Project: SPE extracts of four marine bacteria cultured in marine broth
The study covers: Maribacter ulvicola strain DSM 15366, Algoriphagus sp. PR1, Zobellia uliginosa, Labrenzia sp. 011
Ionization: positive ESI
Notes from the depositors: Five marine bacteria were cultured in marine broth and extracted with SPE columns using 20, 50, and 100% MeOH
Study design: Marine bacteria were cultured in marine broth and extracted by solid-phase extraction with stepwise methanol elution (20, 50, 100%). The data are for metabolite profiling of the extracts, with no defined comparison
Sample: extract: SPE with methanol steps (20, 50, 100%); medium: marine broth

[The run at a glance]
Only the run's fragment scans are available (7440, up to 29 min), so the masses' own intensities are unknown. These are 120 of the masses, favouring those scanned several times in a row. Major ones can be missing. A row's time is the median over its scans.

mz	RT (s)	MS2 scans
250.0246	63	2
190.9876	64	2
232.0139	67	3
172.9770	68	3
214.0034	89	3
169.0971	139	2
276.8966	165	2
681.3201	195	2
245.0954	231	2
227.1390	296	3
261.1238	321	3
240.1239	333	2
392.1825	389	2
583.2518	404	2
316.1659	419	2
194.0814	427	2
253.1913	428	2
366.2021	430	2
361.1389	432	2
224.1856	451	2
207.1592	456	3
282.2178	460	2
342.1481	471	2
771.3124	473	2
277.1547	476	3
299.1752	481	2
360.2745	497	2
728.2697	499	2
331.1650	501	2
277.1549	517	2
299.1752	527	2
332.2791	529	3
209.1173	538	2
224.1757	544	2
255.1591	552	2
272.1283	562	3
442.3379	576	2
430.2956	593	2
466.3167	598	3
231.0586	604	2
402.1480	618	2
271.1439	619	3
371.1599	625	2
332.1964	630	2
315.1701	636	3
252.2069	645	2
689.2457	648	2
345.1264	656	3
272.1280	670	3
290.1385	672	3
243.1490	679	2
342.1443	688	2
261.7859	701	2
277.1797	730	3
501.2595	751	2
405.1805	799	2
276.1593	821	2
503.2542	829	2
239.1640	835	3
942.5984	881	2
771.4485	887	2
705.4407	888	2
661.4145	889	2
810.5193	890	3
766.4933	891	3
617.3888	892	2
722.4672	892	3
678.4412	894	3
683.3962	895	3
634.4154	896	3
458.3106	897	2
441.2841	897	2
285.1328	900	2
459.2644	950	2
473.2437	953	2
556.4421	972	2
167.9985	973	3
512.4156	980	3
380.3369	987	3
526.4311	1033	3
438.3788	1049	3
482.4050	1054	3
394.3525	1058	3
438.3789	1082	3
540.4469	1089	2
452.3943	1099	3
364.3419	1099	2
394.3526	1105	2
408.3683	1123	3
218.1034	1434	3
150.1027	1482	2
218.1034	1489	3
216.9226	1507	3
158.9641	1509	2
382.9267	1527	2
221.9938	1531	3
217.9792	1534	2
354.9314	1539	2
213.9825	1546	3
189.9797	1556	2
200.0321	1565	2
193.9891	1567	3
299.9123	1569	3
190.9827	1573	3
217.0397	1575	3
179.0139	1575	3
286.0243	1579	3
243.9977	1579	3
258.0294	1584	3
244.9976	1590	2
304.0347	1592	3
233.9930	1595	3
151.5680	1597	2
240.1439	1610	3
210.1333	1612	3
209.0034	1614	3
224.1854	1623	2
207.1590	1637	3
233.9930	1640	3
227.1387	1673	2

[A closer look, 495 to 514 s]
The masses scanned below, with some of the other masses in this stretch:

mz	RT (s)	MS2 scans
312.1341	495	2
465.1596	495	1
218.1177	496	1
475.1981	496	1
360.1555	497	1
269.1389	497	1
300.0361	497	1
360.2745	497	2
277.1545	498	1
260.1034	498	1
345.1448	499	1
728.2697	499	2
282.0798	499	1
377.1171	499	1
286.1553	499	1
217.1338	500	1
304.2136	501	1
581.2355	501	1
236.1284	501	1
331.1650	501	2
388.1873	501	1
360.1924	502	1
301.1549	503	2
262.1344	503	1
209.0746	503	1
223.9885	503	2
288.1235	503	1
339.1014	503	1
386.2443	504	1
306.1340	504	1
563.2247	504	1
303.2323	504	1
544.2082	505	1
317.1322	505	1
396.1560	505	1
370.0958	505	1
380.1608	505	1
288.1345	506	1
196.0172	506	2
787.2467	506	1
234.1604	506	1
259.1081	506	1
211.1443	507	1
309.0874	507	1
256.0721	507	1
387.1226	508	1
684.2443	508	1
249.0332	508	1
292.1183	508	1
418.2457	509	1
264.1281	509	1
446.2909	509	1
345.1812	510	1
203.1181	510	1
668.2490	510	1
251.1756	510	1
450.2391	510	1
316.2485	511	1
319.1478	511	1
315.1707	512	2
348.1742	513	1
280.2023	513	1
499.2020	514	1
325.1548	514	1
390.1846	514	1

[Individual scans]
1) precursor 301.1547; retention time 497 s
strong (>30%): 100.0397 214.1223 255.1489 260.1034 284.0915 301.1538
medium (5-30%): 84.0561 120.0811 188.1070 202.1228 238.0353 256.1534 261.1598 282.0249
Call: Likely formula C17H20N2O3 ([M+H]+, ion C17H21N2O3+). (p = 0.94).
Peak formulas, by exact mass: 100.0397 = C4H6NO2+; 120.0811 = C8H10N+; 188.1070 = C12H14NO+; 202.1228 = C13H16NO+ loss of C4H5NO2; 214.1223 = C14H16NO+ loss of C3H5NO2; 255.1489 = C16H19N2O+ loss of CH2O2; 301.1538 = C17H21N2O3+ (precursor)

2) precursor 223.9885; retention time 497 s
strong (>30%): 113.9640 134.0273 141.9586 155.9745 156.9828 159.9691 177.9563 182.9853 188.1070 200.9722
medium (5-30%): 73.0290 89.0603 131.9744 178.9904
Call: Likely inorganic or metal-containing ion. (p = 0.80)

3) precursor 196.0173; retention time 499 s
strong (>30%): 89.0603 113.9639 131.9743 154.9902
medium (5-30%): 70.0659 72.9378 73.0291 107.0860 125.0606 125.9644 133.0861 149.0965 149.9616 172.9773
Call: Likely iron adduct ion: FeC6H10N3O+. (p = 0.94)

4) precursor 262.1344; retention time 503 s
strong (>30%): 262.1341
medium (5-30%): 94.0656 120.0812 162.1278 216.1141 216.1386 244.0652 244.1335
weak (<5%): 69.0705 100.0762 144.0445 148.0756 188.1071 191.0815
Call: Small ions: 162.1278 C11H16N+, 120.0812 C8H10N+, 94.0656 C6H8N+, 69.0705 C5H9+. Often a marker: 120.0812 (phenylalanine immonium); isomers are possible. Formula: undetermined. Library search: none.

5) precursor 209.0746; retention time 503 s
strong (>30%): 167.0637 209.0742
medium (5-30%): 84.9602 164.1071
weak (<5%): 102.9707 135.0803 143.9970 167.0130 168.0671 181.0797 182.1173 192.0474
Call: Losses from the precursor: C2H2O to 167.0637. Tentative formulas, best first: C10H13N2OS+, score 0.86. The first would be C10H12N2OS as [M+H]+. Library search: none.

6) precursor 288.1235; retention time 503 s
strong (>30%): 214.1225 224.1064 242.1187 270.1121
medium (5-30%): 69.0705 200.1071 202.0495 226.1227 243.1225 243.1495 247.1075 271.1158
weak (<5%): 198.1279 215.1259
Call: Likely formula C16H17NO4 ([M+H]+, ion C16H18NO4+). (p = 0.97).
Peak formulas, by exact mass: 69.0705 = C5H9+; 200.1071 = C13H14NO+ loss of C3H4O3; 202.0495 = C11H8NO3+ loss of C5H10O; 214.1225 = C14H16NO+ loss of C2H2O3; 224.1064 = C15H14NO+ loss of CH2O2 + H2O; 226.1227 = C15H16NO+ loss of CH2O3; 242.1187 = C15H16NO2+ loss of CH2O2; 270.1121 = C16H16NO3+ loss of H2O

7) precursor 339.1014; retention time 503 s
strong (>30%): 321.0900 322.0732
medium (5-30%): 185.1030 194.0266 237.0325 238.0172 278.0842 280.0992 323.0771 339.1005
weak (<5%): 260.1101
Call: Losses from the precursor: H2O to 321.0900. Tentative formulas, best first: C15H19N2O5S+, score 0.81. The first would be C15H18N2O5S as [M+H]+. Assuming C15H19N2O5S+: fragments: 322.0732 C15H16NO5S+, 321.0900 C15H17N2O4S+, 280.0992 C14H18NO3S+, 278.0842 C14H16NO3S+, 238.0172 C10H8NO4S+, 237.0325 C10H9N2O3S+, 194.0266 C9H8NO2S+. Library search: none.

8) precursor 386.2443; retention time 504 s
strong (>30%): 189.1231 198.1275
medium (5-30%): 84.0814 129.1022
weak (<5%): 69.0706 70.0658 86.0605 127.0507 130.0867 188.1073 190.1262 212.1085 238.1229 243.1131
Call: Small ions: 84.0814 C5H10N+. Tentative formulas, best first: C22H32N3O3+, score 0.49. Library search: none.

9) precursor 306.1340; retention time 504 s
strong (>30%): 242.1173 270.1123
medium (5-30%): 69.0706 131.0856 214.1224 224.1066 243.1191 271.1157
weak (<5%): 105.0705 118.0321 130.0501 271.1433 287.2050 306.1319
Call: Likely formula C16H19NO5 ([M+H]+, ion C16H20NO5+). (p = 0.72).
Peak formulas, by exact mass: 69.0706 = C5H9+; 131.0856 = C10H11+; 214.1224 = C14H16NO+ loss of C2H4O4; 224.1066 = C15H14NO+; 242.1173 = C15H16NO2+ loss of CH2O2 + H2O; 270.1123 = C16H16NO3+ loss of 2 H2O; 306.1319 = C16H20NO5+ (precursor)

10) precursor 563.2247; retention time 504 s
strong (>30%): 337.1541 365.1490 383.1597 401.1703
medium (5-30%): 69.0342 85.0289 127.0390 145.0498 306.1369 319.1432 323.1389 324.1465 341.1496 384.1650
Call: Likely formula C27H34N2O11 ([M+H]+, ion C27H35N2O11+). (p = 0.82).
Structure candidates for C27H34N2O11 [M+H]+, most likely first: COC(=O)C1=COC(OC2OC(CO)C(O)C(O)C2O)C2C1CC1c3[nH]c4ccccc4c3CC[N+]1([O-])C2CO 0.19; COC(=O)C1=COC(OC2OC(CO)C(O)C(O)C2O)C2C(O)CN3CCC4(C(=O)Nc5ccccc54)C3CC12 0.14; none of these 0.67
Peak formulas, by exact mass: 69.0342 = C4H5O+; 85.0289 = C4H5O2+; 127.0390 = C6H7O3+; 145.0498 = C6H9O4+; 306.1369 = C19H18N2O2+•; 319.1432 = C20H19N2O2+; 323.1389 = C19H19N2O3+; 324.1465 = C19H20N2O3+•; 337.1541 = C20H21N2O3+; 341.1496 = C19H21N2O4+; 365.1490 = C21H21N2O4+; 383.1597 = C21H23N2O5+; 401.1703 = C21H25N2O6+

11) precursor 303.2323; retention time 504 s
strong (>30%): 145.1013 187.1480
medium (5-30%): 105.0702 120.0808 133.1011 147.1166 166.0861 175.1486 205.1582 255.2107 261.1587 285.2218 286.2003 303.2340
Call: Level 4: C20H31O2+.
Peak formulas, by exact mass: 105.0702 = C8H9+; 133.1011 = C10H13+; 145.1013 = C11H13+; 147.1166 = C11H15+; 175.1486 = C13H19+; 187.1480 = C14H19+; 205.1582 = C14H21O+ loss of C6H10O; 255.2107 = C19H27+ loss of CH4O2; 285.2218 = C20H29O+ loss of H2O; 303.2340 = C20H31O2+ (precursor)

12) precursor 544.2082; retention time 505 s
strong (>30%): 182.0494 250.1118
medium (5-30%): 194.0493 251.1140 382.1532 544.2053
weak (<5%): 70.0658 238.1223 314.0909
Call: Best ion formula, uncertain: C22H34N5O9S+. (p = 0.81).
Structure candidates for C22H33N5O9S [M+H]+, most likely first: CSc1nc(NCC=C(C)C)c2ncn(C3OC(CO)C(O)C3OC3OC(CO)C(O)C(O)C3O)c2n1 (in silico) 0.10; none of these 0.90
Peak formulas, by exact mass: 182.0494 = C6H8N5S+; 194.0493 = C7H8N5S+; 544.2053 = C22H34N5O9S+ (precursor)

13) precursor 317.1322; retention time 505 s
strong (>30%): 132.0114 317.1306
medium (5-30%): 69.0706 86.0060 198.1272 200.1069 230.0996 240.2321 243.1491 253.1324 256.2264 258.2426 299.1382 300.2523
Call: Small ions: 69.0706 C5H9+. Formula: undetermined. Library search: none.

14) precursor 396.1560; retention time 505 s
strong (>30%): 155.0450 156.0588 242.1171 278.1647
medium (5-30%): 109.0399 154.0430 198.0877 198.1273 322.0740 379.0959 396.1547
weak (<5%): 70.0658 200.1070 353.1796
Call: Small ions: 155.0450 C6H7N2O3+, 109.0399 C5H5N2O+. Formula: undetermined. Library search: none.

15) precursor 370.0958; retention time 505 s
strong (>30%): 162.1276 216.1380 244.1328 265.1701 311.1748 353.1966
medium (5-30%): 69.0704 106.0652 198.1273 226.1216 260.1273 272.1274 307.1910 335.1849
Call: Small ions: 162.1276 C11H16N+, 106.0652 C7H8N+, 69.0704 C5H9+. Formula: undetermined. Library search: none.

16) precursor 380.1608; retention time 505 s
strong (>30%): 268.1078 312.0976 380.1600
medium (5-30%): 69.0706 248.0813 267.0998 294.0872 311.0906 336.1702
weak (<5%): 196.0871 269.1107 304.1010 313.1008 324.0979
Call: Likely formula C21H21N3O4 ([M+H]+, ion C21H22N3O4+). (p = 0.84).
Peak formulas, by exact mass: 69.0706 = C5H9+; 196.0871 = C12H10N3+; 248.0813 = C15H10N3O+; 267.0998 = C15H13N3O2+•; 268.1078 = C15H14N3O2+; 294.0872 = C16H12N3O3+ loss of C5H10O; 311.0906 = C16H13N3O4+•; 312.0976 = C16H14N3O4+ loss of C5H8; 324.0979 = C17H14N3O4+ loss of C4H8; 336.1702 = C20H22N3O2+ loss of CO2; 380.1600 = C21H22N3O4+ (precursor)

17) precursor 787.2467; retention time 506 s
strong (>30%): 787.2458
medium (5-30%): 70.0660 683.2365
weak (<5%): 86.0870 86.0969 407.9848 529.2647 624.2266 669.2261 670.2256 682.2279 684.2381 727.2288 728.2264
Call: Small ions: 86.0969 C5H12N+, 70.0660 C4H8N+. Often a marker: 70.0660 (proline immonium); isomers are possible. Formula: undetermined. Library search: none.

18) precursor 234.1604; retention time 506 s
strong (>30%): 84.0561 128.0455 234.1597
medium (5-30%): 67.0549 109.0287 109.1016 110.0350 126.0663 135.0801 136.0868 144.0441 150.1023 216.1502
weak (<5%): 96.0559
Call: Losses from the precursor: H2O to 216.1502. Small ions: 150.1023 C8H12N3+, 136.0868 C7H10N3+, 109.1016 C8H13+, 67.0549 C5H7+. Formula: undetermined. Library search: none.

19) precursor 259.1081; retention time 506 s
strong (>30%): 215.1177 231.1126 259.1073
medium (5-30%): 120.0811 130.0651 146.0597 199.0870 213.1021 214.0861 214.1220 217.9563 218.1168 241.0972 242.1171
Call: The ion is C14H15N2O3+. (p = 0.99).
Peak formulas, by exact mass: 120.0811 = C8H10N+; 130.0651 = C9H8N+; 146.0597 = C9H8NO+; 199.0870 = C12H11N2O+ loss of C2H4O2; 213.1021 = C13H13N2O+ loss of CH2O2; 214.0861 = C13H12NO2+ loss of CH3NO; 215.1177 = C13H15N2O+ loss of CO2; 231.1126 = C13H15N2O2+ loss of CO; 241.0972 = C14H13N2O2+ loss of H2O; 259.1073 = C14H15N2O3+ (precursor)

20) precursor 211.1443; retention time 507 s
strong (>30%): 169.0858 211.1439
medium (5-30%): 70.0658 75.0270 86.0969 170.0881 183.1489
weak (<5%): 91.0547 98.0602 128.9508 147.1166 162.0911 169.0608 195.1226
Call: The ion is C11H19N2O2+.

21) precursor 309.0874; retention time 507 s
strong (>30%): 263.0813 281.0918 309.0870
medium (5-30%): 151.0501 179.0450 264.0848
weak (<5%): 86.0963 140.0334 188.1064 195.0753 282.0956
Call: Likely Flazin, O=C(O)c1cc2c([nH]c3ccccc32)c(-c2ccc(CO)o2)n1 (C17H12N2O4, [M+H]+). (p = 0.73).
Structure candidates for C17H12N2O4 [M+H]+, most likely first: Flazin, O=C(O)c1cc2c([nH]c3ccccc32)c(-c2ccc(CO)o2)n1 0.73; none of these 0.27
Peak formulas, by exact mass: 151.0501 = C7H7N2O2+; 179.0450 = C8H7N2O3+; 263.0813 = C16H11N2O2+ loss of CH2O2; 281.0918 = C16H13N2O3+ loss of CO; 309.0870 = C17H13N2O4+ (precursor)

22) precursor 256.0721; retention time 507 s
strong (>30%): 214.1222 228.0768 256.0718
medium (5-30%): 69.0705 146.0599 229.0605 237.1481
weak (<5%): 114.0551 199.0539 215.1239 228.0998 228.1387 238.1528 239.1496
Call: Best ion formula, uncertain: C13H10N3O3+. (p = 0.69).
Structure candidates, most likely first: Pomalidomide, Nc1cccc2c1C(=O)N(C1CCC(O)=NC1=O)C2=O as [M+H-H2O]+ 0.25; O=c1[nH][nH]c(=O)c2c(O)c(-c3ccccc3)ncc12 as [M+H]+ 0.04; none of these 0.71
Peak formulas, by exact mass: 146.0599 = C9H8NO+; 228.0768 = C12H10N3O2+ loss of CO; 229.0605 = C12H9N2O3+ loss of HCN; 256.0718 = C13H10N3O3+ (precursor)

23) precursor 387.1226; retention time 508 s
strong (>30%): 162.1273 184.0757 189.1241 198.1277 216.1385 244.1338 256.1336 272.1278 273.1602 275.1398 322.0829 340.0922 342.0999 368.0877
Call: Losses from the precursor: CH3NO to 342.0999. Small ions: 162.1273 C11H16N+. Formula: undetermined. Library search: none.

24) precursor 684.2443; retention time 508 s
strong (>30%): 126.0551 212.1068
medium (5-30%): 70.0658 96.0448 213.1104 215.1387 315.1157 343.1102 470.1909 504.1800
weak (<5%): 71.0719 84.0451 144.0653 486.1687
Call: Small ions: 126.0551 C6H8NO2+, 96.0448 C5H6NO+, 70.0658 C4H8N+. Tentative formulas, best first: C26H42N3O18+, score 0.14. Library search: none.

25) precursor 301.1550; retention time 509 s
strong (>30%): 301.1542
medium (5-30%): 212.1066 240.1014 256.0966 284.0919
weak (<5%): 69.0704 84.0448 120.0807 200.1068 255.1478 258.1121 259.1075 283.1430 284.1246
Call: Likely formula C17H20N2O3 ([M+H]+, ion C17H21N2O3+). (p = 0.84).
Peak formulas, by exact mass: 69.0704 = C5H9+; 84.0448 = C4H6NO+; 120.0807 = C8H10N+; 200.1068 = C13H14NO+; 212.1066 = C14H14NO+ loss of C3H7NO2; 240.1014 = C15H14NO2+ loss of C2H7NO; 255.1478 = C16H19N2O+ loss of CH2O2; 256.0966 = C15H14NO3+ loss of C2H7N; 258.1121 = C15H16NO3+ loss of C2H5N; 259.1075 = C14H15N2O3+ loss of C3H6; 283.1430 = C17H19N2O2+ loss of H2O; 301.1542 = C17H21N2O3+ (precursor)

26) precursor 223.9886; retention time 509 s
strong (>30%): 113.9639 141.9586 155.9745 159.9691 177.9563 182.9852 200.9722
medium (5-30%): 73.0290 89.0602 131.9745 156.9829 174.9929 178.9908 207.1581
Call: Likely inorganic or metal-containing ion. (p = 0.80)

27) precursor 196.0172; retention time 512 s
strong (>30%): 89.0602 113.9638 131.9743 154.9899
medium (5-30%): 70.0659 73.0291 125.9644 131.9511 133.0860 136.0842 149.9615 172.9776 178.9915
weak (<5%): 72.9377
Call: Likely iron adduct ion: FeC6H10N3O+. (p = 0.94)

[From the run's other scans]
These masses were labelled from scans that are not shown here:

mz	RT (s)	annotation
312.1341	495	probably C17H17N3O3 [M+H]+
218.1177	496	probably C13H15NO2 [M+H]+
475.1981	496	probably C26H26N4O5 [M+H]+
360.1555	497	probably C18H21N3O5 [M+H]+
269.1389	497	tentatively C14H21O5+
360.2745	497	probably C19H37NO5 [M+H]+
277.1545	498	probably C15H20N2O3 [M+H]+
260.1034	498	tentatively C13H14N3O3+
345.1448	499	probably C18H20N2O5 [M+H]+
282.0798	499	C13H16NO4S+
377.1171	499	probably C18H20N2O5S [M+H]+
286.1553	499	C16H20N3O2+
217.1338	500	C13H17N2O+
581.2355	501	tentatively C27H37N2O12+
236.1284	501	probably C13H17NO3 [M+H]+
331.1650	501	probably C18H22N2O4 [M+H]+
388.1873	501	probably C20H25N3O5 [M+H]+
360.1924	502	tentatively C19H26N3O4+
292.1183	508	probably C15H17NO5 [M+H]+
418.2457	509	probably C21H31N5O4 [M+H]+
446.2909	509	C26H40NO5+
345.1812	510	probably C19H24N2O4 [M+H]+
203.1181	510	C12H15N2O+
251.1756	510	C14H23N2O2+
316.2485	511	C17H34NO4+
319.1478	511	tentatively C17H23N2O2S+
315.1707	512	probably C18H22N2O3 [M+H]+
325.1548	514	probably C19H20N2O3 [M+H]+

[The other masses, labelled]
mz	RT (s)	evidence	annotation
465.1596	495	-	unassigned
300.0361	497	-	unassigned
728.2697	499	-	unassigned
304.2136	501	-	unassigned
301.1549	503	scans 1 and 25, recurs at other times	probably C17H20N2O3 [M+H]+ (perhaps background, or a peak's tail)
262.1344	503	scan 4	unassigned
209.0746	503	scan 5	unassigned
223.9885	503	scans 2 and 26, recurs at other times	probably an inorganic or metal-containing ion (perhaps background, or a peak's tail)
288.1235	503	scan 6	probably C16H17NO4 [M+H]+
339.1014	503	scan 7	unassigned
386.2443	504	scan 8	unassigned
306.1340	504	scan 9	probably C16H19NO5 [M+H]+
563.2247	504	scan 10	probably C27H34N2O11 [M+H]+
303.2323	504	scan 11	C20H31O2+
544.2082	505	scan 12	tentatively C22H34N5O9S+
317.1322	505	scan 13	unassigned
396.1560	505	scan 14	unassigned
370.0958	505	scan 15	unassigned
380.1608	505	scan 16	probably C21H21N3O4 [M+H]+
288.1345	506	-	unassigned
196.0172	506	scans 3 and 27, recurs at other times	probably an iron adduct ion (perhaps background, or a peak's tail)
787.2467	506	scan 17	unassigned
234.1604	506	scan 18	unassigned
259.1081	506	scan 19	C14H15N2O3+
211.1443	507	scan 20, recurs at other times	probably C11H19N2O2+ (perhaps background, or a peak's tail)
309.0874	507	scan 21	likely Flazin, C17H12N2O4 [M+H]+
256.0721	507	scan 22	tentatively C13H10N3O3+
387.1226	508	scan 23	unassigned
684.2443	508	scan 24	unassigned
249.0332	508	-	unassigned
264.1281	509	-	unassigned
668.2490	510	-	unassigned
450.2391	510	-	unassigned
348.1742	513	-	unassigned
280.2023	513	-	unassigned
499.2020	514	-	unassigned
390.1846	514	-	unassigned